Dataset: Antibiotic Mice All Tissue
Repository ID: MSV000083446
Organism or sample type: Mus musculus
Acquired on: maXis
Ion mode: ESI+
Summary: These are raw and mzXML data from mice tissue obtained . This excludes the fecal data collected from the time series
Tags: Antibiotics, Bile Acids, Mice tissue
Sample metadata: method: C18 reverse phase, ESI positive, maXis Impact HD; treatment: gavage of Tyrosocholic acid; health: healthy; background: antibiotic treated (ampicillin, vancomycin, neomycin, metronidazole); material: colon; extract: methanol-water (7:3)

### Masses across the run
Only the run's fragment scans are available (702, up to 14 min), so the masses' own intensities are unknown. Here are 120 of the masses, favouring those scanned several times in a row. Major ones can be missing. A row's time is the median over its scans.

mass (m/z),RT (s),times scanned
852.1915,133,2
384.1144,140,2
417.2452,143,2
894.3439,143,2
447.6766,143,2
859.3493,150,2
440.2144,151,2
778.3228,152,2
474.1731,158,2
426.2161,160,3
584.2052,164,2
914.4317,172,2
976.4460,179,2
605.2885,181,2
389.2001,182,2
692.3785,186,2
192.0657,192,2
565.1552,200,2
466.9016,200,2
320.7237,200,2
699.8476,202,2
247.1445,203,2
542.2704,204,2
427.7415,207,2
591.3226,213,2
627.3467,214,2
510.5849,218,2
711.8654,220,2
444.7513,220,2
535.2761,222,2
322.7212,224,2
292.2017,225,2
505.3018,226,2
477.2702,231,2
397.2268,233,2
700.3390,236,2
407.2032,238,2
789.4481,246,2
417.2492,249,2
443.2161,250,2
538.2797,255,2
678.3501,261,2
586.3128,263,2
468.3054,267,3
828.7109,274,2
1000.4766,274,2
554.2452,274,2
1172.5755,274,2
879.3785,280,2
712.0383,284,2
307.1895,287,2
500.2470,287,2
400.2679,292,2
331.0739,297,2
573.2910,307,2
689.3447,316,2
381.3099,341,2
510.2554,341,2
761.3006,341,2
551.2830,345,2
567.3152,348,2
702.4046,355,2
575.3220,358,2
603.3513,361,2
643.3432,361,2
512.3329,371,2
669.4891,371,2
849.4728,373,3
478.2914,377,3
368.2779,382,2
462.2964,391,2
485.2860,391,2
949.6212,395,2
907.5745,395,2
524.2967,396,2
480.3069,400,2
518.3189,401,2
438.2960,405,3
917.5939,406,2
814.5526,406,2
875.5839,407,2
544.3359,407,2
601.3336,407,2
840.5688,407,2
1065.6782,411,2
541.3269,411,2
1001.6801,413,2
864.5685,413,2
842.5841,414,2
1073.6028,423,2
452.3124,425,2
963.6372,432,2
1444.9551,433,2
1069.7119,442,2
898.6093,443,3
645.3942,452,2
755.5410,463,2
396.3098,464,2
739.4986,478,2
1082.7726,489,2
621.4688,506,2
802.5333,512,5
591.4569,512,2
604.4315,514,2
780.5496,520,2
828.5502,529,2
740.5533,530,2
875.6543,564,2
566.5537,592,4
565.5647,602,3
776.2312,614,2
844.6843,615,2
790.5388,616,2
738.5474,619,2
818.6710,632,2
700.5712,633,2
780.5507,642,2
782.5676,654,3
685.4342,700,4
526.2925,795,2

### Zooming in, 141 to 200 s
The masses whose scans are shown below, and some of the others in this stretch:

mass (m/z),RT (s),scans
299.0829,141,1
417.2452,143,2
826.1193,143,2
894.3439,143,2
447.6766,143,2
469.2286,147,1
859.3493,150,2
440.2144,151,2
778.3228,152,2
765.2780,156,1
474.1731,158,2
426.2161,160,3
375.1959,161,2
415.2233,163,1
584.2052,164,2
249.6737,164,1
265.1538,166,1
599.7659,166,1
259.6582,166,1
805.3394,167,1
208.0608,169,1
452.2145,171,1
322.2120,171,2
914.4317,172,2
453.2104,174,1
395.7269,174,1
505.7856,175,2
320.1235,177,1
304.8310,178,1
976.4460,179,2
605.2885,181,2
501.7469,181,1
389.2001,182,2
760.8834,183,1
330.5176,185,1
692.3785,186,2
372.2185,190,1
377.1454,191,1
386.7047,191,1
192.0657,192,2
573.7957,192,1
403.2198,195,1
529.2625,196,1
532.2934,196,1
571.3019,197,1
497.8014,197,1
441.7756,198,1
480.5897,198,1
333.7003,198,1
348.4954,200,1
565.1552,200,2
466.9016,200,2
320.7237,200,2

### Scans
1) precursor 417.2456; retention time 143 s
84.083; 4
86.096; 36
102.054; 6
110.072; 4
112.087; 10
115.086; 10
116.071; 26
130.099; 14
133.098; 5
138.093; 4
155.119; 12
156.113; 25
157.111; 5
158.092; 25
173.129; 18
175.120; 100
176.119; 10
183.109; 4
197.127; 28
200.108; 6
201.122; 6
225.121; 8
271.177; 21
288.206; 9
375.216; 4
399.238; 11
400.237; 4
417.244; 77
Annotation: C17H33N6O6+; most likely C17H32N6O6 as [M+H]+. No structure assigned. Likely class: Polypeptides.
Assigned peaks:
  417.244 C17H33N6O6+ precursor
  399.238 C17H31N6O5+ (H2O lost)
  271.177 C12H23N4O3+
  201.122 C9H17N2O3+
  200.108 C13H14NO+
  197.127 C10H17N2O2+
  183.109 C4H15N4O4+
  175.120 C6H15N4O2+
  173.129 C8H17N2O2+
  158.092 C6H12N3O2+
  156.113 C7H14N3O+
  155.119 C8H15N2O+
  133.098 C5H13N2O2+
  116.071 C5H10NO2+
  115.086 C5H11N2O+
  112.087 C5H10N3+
  102.054 C4H8NO2+
  86.096 C5H12N+

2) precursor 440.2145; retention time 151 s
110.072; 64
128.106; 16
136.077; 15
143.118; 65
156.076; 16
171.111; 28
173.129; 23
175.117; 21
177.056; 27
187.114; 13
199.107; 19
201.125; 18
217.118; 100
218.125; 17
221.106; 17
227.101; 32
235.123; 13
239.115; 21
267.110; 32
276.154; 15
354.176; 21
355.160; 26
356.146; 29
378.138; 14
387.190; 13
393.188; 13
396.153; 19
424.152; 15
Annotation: No confident match or formula.

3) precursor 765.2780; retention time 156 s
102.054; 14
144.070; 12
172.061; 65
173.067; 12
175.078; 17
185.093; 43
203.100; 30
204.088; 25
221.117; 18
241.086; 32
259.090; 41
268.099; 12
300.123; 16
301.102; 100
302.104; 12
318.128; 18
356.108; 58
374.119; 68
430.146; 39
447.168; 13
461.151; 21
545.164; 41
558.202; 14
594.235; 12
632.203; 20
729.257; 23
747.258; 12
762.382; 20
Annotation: Losses from the precursor: 2 H2O to 729.257. Fragments with one fitting formula: 102.054 C4H8NO2+.

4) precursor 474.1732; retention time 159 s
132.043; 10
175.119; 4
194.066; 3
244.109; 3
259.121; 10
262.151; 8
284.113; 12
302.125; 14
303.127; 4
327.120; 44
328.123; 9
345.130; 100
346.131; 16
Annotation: Likely Folinic acid, Nc1nc(=O)c2c([nH]1)NCC(CNc1ccc(C(=O)NC(CCC(=O)O)C(=O)O)cc1)N2C=O (C20H23N7O7, [M+H]+). Likely class: Carboxylic acids and derivatives.
Assigned peaks:
  345.130 C15H17N6O4+
  175.119 C6H15N4O2+
Structure candidates for C20H23N7O7 [M+H]+, most likely first:
  Folinic acid, Nc1nc(=O)c2c([nH]1)NCC(CNc1ccc(C(=O)NC(CCC(=O)O)C(=O)O)cc1)N2C=O: 0.74
  CN1C(=O)c2nc(N)nc(=O)n2CC1CNc1ccc(C(=O)NC(CCC(=O)O)C(=O)O)cc1: 0.05
  10-Formyltetrahydrofolate, Nc1nc2c(c(=O)[nH]1)NC(CN(C=O)c1ccc(C(=O)NC(CCC(=O)O)C(=O)O)cc1)CN2: 0.03
  not listed: 0.18

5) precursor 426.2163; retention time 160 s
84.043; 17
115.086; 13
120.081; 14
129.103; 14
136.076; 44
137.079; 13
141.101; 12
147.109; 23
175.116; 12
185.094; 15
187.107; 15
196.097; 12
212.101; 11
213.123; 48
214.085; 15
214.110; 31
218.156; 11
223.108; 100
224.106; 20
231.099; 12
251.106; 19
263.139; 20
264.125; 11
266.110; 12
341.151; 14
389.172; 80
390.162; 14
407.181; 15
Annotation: Fragments with one fitting formula: 129.103 C6H13N2O+, 120.081 C8H10N+, 115.086 C5H11N2O+.

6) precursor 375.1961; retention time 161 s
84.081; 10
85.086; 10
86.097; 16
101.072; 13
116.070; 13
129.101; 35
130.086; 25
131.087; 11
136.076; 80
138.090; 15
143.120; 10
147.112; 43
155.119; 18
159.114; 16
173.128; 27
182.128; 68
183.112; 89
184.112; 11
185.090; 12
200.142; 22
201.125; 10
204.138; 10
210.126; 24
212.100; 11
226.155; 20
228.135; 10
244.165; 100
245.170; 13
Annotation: Fragments with one fitting formula: 116.070 C5H10NO2+, 101.072 C4H9N2O+, 86.097 C5H12N+, 84.081 C5H10N+. Possible markers: 86.097 (leucine or isoleucine immonium).

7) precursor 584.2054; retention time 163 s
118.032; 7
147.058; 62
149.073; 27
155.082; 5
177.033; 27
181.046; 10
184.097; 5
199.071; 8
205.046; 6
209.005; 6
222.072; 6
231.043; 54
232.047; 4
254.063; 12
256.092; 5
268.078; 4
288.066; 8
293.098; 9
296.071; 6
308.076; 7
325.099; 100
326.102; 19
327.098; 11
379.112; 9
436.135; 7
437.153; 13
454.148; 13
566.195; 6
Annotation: Tentative composition C21H38N5O10S2+.
Assigned peaks:
  566.195 C21H36N5O9S2+ (H2O lost)
  199.071 C8H11N2O4+
  184.097 C9H14NO3+
  155.082 C7H11N2O2+
  149.073 C5H13N2OS+
  147.058 C5H11N2OS+
  118.032 C4H8NOS+

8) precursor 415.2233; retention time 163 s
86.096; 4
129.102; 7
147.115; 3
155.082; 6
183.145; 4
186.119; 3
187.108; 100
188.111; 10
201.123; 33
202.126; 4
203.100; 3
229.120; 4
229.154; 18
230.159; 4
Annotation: C23H31N2O5+; most likely C23H30N2O5 as [M+H]+. No structure assigned. This scan alone may not settle the call.
Assigned peaks:
  229.154 C11H21N2O3+
  201.123 C9H17N2O3+
  187.108 C8H15N2O3+
  155.082 C7H11N2O2+
  129.102 C6H13N2O+

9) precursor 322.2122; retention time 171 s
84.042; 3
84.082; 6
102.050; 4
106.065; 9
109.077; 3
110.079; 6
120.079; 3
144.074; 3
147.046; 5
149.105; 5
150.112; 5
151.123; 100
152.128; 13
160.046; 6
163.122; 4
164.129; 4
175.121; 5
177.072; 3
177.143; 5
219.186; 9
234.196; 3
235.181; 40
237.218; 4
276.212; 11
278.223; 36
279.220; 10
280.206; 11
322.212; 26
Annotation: C17H28N3O3+; most likely C17H27N3O3 as [M+H]+. No structure assigned. This scan alone may not settle the call.
Assigned peaks:
  322.212 C17H28N3O3+ precursor
  278.223 C16H28N3O+ (CO2 lost)
  235.181 C14H23N2O+ (C3H5NO2 lost)
  219.186 C14H23N2+
  164.129 C7H18NO3+
  151.123 C9H15N2+
  150.112 C6H16NO3+
  149.105 C9H13N2+
  106.065 C7H8N+

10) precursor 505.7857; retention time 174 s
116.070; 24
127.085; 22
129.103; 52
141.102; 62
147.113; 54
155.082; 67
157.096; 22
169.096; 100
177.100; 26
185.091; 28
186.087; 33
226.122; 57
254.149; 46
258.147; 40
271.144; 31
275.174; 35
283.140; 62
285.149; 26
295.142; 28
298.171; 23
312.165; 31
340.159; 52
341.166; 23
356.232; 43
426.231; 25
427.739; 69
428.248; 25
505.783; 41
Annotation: Losses from the precursor: C6H6 to 427.739. Fragments with one fitting formula: 129.103 C6H13N2O+, 116.070 C5H10NO2+.

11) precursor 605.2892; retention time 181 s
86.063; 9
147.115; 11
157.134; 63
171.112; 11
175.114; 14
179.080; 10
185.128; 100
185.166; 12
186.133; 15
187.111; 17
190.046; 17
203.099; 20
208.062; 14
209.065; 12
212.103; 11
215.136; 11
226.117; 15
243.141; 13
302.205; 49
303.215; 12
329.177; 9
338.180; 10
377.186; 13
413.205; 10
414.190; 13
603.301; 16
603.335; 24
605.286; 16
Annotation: Tentative composition C28H41N6O9+. This scan alone may not settle the call.
Assigned peaks:
  605.286 C28H41N6O9+ precursor
  377.186 C23H25N2O3+
  302.205 C14H28N3O4+
  226.117 C10H16N3O3+
  212.103 C9H14N3O3+
  208.062 C11H6N5+
  190.046 C5H8N3O5+
  187.111 C13H15O+
  185.166 C10H21N2O+
  185.128 C9H17N2O2+
  171.112 C8H15N2O2+
  157.134 C8H17N2O+
  147.115 C11H15+

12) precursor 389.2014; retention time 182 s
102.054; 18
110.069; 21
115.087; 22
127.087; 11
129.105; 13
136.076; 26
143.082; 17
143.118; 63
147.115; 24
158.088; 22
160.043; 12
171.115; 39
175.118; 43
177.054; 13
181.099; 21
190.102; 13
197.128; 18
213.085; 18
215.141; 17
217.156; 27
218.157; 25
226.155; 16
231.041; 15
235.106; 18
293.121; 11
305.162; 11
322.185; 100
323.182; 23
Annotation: Fragments with one fitting formula: 115.087 C5H11N2O+, 102.054 C4H8NO2+.

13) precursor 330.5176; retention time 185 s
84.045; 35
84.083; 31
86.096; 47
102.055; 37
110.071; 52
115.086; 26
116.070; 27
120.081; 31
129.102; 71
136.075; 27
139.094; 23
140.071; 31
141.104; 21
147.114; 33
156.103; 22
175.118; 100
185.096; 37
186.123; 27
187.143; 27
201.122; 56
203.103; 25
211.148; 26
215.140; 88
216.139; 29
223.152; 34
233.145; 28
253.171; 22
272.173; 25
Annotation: Fragments with one fitting formula: 120.081 C8H10N+, 116.070 C5H10NO2+, 115.086 C5H11N2O+, 102.055 C4H8NO2+, 86.096 C5H12N+, 84.045 C4H6NO+. Possible markers: 120.081 (phenylalanine immonium), 86.096 (leucine or isoleucine immonium), 84.045 (glutamate or glutamine fragment).

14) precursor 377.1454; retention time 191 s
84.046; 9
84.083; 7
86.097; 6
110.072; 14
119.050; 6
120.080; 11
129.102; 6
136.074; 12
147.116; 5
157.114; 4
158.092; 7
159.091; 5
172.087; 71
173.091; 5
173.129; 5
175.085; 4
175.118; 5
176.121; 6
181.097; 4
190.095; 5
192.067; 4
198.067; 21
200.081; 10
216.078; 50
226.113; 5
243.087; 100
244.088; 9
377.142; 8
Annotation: Tentatively Riboflavin, Cc1cc2nc3c(=O)[nH]c(=O)nc-3n(CC(O)C(O)C(O)CO)c2cc1C (C17H20N4O6, [M+H]+). Likely class: Pteridines and derivatives. This scan alone may not settle the call.
Assigned peaks:
  377.142 C17H21N4O6+ precursor
  200.081 C11H10N3O+
  192.067 C10H10NO3+
  190.095 C10H12N3O+
  181.097 C9H13N2O2+
  175.118 C6H15N4O2+
  175.085 C10H11N2O+
  172.087 C10H10N3+
  159.091 C10H11N2+
  158.092 C6H12N3O2+
  147.116 C11H15+
  136.074 C8H10NO+
  129.102 C6H13N2O+
  120.080 C8H10N+
  119.050 C8H7O+
  110.072 C5H8N3+
  86.097 C5H12N+
Structure candidates for C17H20N4O6 [M+H]+, most likely first:
  Riboflavin, Cc1cc2nc3c(=O)[nH]c(=O)nc-3n(CC(O)C(O)C(O)CO)c2cc1C: 0.62
  Cc1cc2nc3[nH]c(=O)n(CC(O)C(O)C(O)CO)c(=O)c3nc2cc1C: 0.07
  Cc1cc2nc(-c3nnco3)c(=O)n(CC(O)C(O)C(O)CO)c2cc1C: 0.07
  Cc1cccc2c1nc1c(=O)n(C)c(=O)nc-1n2CC(O)C(O)C(O)CO: 0.04
  not listed: 0.20

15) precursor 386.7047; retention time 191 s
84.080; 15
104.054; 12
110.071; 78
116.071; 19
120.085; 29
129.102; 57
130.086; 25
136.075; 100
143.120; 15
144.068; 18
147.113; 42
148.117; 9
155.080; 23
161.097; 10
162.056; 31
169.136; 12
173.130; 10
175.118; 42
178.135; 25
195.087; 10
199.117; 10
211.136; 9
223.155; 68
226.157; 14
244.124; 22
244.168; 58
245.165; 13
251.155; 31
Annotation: Fragments with one fitting formula: 116.071 C5H10NO2+, 84.080 C5H10N+.

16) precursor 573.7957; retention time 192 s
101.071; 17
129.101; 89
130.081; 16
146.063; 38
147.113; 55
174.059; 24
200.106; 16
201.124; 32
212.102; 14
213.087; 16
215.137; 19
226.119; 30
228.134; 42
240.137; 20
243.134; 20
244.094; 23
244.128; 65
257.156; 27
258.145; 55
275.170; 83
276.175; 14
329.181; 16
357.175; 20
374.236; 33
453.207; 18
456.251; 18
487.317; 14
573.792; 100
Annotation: Fragments with one fitting formula: 101.071 C4H9N2O+.

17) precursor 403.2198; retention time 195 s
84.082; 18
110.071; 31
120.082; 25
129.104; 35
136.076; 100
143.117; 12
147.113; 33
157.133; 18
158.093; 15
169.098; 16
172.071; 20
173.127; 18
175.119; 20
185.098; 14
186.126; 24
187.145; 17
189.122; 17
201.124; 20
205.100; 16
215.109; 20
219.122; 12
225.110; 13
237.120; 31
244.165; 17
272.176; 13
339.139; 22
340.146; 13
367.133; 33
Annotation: Fragments with one fitting formula: 84.082 C5H10N+. Possible markers: 84.082 (lysine or pipecolate immonium).

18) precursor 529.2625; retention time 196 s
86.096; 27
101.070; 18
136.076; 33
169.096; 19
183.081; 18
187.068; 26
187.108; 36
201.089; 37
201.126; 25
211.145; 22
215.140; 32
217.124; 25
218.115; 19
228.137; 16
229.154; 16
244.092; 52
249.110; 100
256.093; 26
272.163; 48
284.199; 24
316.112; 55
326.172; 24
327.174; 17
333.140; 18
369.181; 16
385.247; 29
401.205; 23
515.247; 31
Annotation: Fragments with one fitting formula: 101.070 C4H9N2O+, 86.096 C5H12N+. Possible markers: 86.096 (leucine or isoleucine immonium).

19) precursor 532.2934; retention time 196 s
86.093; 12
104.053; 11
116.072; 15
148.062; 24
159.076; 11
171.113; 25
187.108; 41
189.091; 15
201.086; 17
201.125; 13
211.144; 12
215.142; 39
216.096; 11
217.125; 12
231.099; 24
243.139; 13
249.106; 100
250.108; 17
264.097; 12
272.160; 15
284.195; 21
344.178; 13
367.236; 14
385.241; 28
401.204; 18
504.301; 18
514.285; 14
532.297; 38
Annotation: Tentative composition C23H42N5O9+. This scan alone may not settle the call.
Assigned peaks:
  532.297 C23H42N5O9+ precursor
  514.285 C23H40N5O8+ (H2O lost)
  504.301 C22H42N5O8+ (CO lost)
  344.178 C10H26N5O8+
  284.195 C14H26N3O3+
  272.160 C12H22N3O4+
  264.097 C12H14N3O4+
  249.106 C9H17N2O6+
  243.139 C16H19O2+
  216.096 C8H14N3O4+
  215.142 C15H19O+
  211.144 C11H19N2O2+
  201.086 C8H13N2O4+
  189.091 C12H13O2+
  187.108 C8H15N2O3+
  171.113 C8H15N2O2+
  159.076 C6H11N2O3+
  148.062 C6H6N5+
  116.072 C5H10NO2+

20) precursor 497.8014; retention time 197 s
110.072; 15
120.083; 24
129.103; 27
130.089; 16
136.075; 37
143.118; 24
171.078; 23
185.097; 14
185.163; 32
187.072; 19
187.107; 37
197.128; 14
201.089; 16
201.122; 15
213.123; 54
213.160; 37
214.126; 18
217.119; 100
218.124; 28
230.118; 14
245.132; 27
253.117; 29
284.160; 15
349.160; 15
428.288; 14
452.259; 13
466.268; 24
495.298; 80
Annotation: Fragments with one fitting formula: 129.103 C6H13N2O+.

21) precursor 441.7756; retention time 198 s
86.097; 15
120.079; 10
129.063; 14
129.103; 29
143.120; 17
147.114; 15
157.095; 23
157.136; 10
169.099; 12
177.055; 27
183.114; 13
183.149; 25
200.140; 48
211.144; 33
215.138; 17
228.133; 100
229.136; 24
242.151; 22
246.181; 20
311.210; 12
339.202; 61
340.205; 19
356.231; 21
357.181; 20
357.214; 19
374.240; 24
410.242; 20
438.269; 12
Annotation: Fragments with one fitting formula: 129.103 C6H13N2O+, 86.097 C5H12N+.

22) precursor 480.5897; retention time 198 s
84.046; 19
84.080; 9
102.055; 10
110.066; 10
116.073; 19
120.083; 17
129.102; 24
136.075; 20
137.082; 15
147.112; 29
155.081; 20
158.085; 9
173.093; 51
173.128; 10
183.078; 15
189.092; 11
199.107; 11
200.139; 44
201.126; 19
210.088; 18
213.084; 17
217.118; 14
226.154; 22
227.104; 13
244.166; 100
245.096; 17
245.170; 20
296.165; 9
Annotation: Fragments with one fitting formula: 147.112 C6H15N2O2+, 102.055 C4H8NO2+, 84.080 C5H10N+.

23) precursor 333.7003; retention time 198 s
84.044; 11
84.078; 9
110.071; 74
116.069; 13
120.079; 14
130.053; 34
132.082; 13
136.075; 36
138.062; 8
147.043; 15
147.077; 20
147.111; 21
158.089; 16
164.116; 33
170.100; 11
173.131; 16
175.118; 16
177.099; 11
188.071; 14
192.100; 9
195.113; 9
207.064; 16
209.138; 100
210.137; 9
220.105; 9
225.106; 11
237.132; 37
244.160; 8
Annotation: Fragments with one fitting formula: 116.069 C5H10NO2+.

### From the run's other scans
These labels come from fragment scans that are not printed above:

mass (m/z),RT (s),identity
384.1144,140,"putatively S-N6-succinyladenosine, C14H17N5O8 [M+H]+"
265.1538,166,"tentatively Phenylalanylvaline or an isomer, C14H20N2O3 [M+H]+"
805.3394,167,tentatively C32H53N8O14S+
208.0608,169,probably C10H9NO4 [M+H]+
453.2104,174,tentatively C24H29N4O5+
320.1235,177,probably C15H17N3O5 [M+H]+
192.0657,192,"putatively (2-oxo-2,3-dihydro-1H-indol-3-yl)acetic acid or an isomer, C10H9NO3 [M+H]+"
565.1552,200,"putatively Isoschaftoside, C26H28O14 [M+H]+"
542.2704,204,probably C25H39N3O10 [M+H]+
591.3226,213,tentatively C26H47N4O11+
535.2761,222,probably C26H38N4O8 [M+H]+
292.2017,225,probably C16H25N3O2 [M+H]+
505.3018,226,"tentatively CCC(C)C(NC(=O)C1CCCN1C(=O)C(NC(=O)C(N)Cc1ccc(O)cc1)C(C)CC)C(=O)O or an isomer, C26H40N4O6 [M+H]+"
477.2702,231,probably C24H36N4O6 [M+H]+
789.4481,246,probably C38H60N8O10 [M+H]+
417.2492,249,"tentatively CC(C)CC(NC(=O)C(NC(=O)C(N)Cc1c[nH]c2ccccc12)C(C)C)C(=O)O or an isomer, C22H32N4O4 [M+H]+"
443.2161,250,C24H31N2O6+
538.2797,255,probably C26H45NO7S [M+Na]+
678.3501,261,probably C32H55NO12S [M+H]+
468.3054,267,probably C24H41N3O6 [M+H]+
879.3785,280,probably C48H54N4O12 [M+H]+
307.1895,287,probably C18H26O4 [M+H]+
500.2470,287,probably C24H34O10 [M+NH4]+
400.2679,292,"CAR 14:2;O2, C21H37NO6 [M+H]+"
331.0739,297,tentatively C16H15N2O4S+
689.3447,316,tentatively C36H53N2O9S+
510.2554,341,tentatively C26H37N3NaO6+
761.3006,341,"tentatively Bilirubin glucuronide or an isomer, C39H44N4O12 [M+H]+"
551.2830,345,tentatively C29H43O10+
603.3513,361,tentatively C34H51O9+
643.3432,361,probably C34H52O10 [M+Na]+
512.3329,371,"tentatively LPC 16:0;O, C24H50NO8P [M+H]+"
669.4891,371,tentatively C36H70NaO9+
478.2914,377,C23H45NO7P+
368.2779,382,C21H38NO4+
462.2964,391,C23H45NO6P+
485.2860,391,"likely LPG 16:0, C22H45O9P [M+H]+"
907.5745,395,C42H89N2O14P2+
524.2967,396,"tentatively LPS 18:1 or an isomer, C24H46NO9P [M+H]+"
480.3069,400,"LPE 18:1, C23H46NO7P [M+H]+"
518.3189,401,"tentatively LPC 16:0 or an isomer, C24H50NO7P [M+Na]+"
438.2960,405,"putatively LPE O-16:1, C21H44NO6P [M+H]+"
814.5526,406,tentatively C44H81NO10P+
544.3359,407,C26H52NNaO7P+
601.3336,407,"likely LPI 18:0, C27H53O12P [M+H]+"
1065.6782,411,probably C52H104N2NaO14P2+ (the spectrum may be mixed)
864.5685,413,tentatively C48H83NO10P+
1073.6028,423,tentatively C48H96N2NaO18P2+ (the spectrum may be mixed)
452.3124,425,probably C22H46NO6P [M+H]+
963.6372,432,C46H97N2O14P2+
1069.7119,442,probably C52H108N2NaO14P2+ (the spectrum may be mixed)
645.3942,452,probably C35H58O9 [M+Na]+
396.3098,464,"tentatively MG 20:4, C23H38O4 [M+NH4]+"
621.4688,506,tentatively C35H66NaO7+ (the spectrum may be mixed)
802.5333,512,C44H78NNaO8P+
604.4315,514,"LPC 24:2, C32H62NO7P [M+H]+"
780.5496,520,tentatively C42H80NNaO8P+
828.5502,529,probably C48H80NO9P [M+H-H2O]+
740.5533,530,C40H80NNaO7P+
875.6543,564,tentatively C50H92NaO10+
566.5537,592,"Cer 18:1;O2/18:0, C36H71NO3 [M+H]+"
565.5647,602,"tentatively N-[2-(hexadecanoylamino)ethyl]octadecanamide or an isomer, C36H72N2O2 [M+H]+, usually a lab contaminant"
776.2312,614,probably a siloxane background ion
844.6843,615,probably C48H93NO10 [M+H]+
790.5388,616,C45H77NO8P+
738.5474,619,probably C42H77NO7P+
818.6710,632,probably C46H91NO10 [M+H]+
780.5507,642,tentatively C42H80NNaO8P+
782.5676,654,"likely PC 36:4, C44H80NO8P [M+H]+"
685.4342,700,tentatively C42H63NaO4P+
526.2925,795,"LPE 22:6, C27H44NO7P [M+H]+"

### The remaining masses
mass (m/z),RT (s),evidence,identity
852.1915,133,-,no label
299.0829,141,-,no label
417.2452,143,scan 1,probably C17H32N6O6 [M+H]+
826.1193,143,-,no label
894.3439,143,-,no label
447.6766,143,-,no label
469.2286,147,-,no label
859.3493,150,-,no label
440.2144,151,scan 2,no label
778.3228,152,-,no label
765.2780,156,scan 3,no label
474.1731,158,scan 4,"likely Folinic acid, C20H23N7O7 [M+H]+"
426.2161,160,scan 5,no label
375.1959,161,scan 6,no label
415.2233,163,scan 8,probably C23H30N2O5 [M+H]+
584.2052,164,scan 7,tentatively C21H38N5O10S2+
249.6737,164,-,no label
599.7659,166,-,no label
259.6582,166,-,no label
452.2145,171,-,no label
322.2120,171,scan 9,probably C17H27N3O3 [M+H]+
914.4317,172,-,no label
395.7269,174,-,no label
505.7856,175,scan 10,no label
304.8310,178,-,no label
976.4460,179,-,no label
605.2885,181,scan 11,tentatively C28H41N6O9+
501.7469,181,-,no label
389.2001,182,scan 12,no label
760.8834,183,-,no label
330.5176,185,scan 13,no label
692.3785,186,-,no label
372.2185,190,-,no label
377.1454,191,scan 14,"tentatively Riboflavin, C17H20N4O6 [M+H]+"
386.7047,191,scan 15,no label
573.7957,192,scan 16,no label
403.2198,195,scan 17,no label
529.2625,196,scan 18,no label
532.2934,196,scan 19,tentatively C23H42N5O9+
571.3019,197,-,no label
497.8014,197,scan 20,no label
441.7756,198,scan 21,no label
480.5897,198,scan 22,no label
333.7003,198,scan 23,no label
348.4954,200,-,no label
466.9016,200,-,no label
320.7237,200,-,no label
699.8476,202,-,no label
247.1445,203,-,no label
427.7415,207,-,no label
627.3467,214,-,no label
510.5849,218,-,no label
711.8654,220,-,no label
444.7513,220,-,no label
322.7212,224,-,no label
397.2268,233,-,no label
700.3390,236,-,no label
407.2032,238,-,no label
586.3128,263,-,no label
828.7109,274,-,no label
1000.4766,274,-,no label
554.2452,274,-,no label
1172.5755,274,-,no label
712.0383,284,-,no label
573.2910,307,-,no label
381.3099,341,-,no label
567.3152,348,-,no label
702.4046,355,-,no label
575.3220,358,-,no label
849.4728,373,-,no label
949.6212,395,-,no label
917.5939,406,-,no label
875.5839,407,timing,probably [2M+H]+ of the molecule that gives 438.2960 (putatively LPE O-16:1)
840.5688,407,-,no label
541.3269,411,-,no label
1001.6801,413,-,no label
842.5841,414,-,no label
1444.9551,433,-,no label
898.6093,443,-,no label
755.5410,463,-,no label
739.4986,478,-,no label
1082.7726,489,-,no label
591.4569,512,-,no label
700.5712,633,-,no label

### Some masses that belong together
- At 405 s, 2 masses probably come from one molecule, putatively LPE O-16:1 (C21H44NO6P): 438.2960 [M+H]+ and 875.5839 [2M+H]+.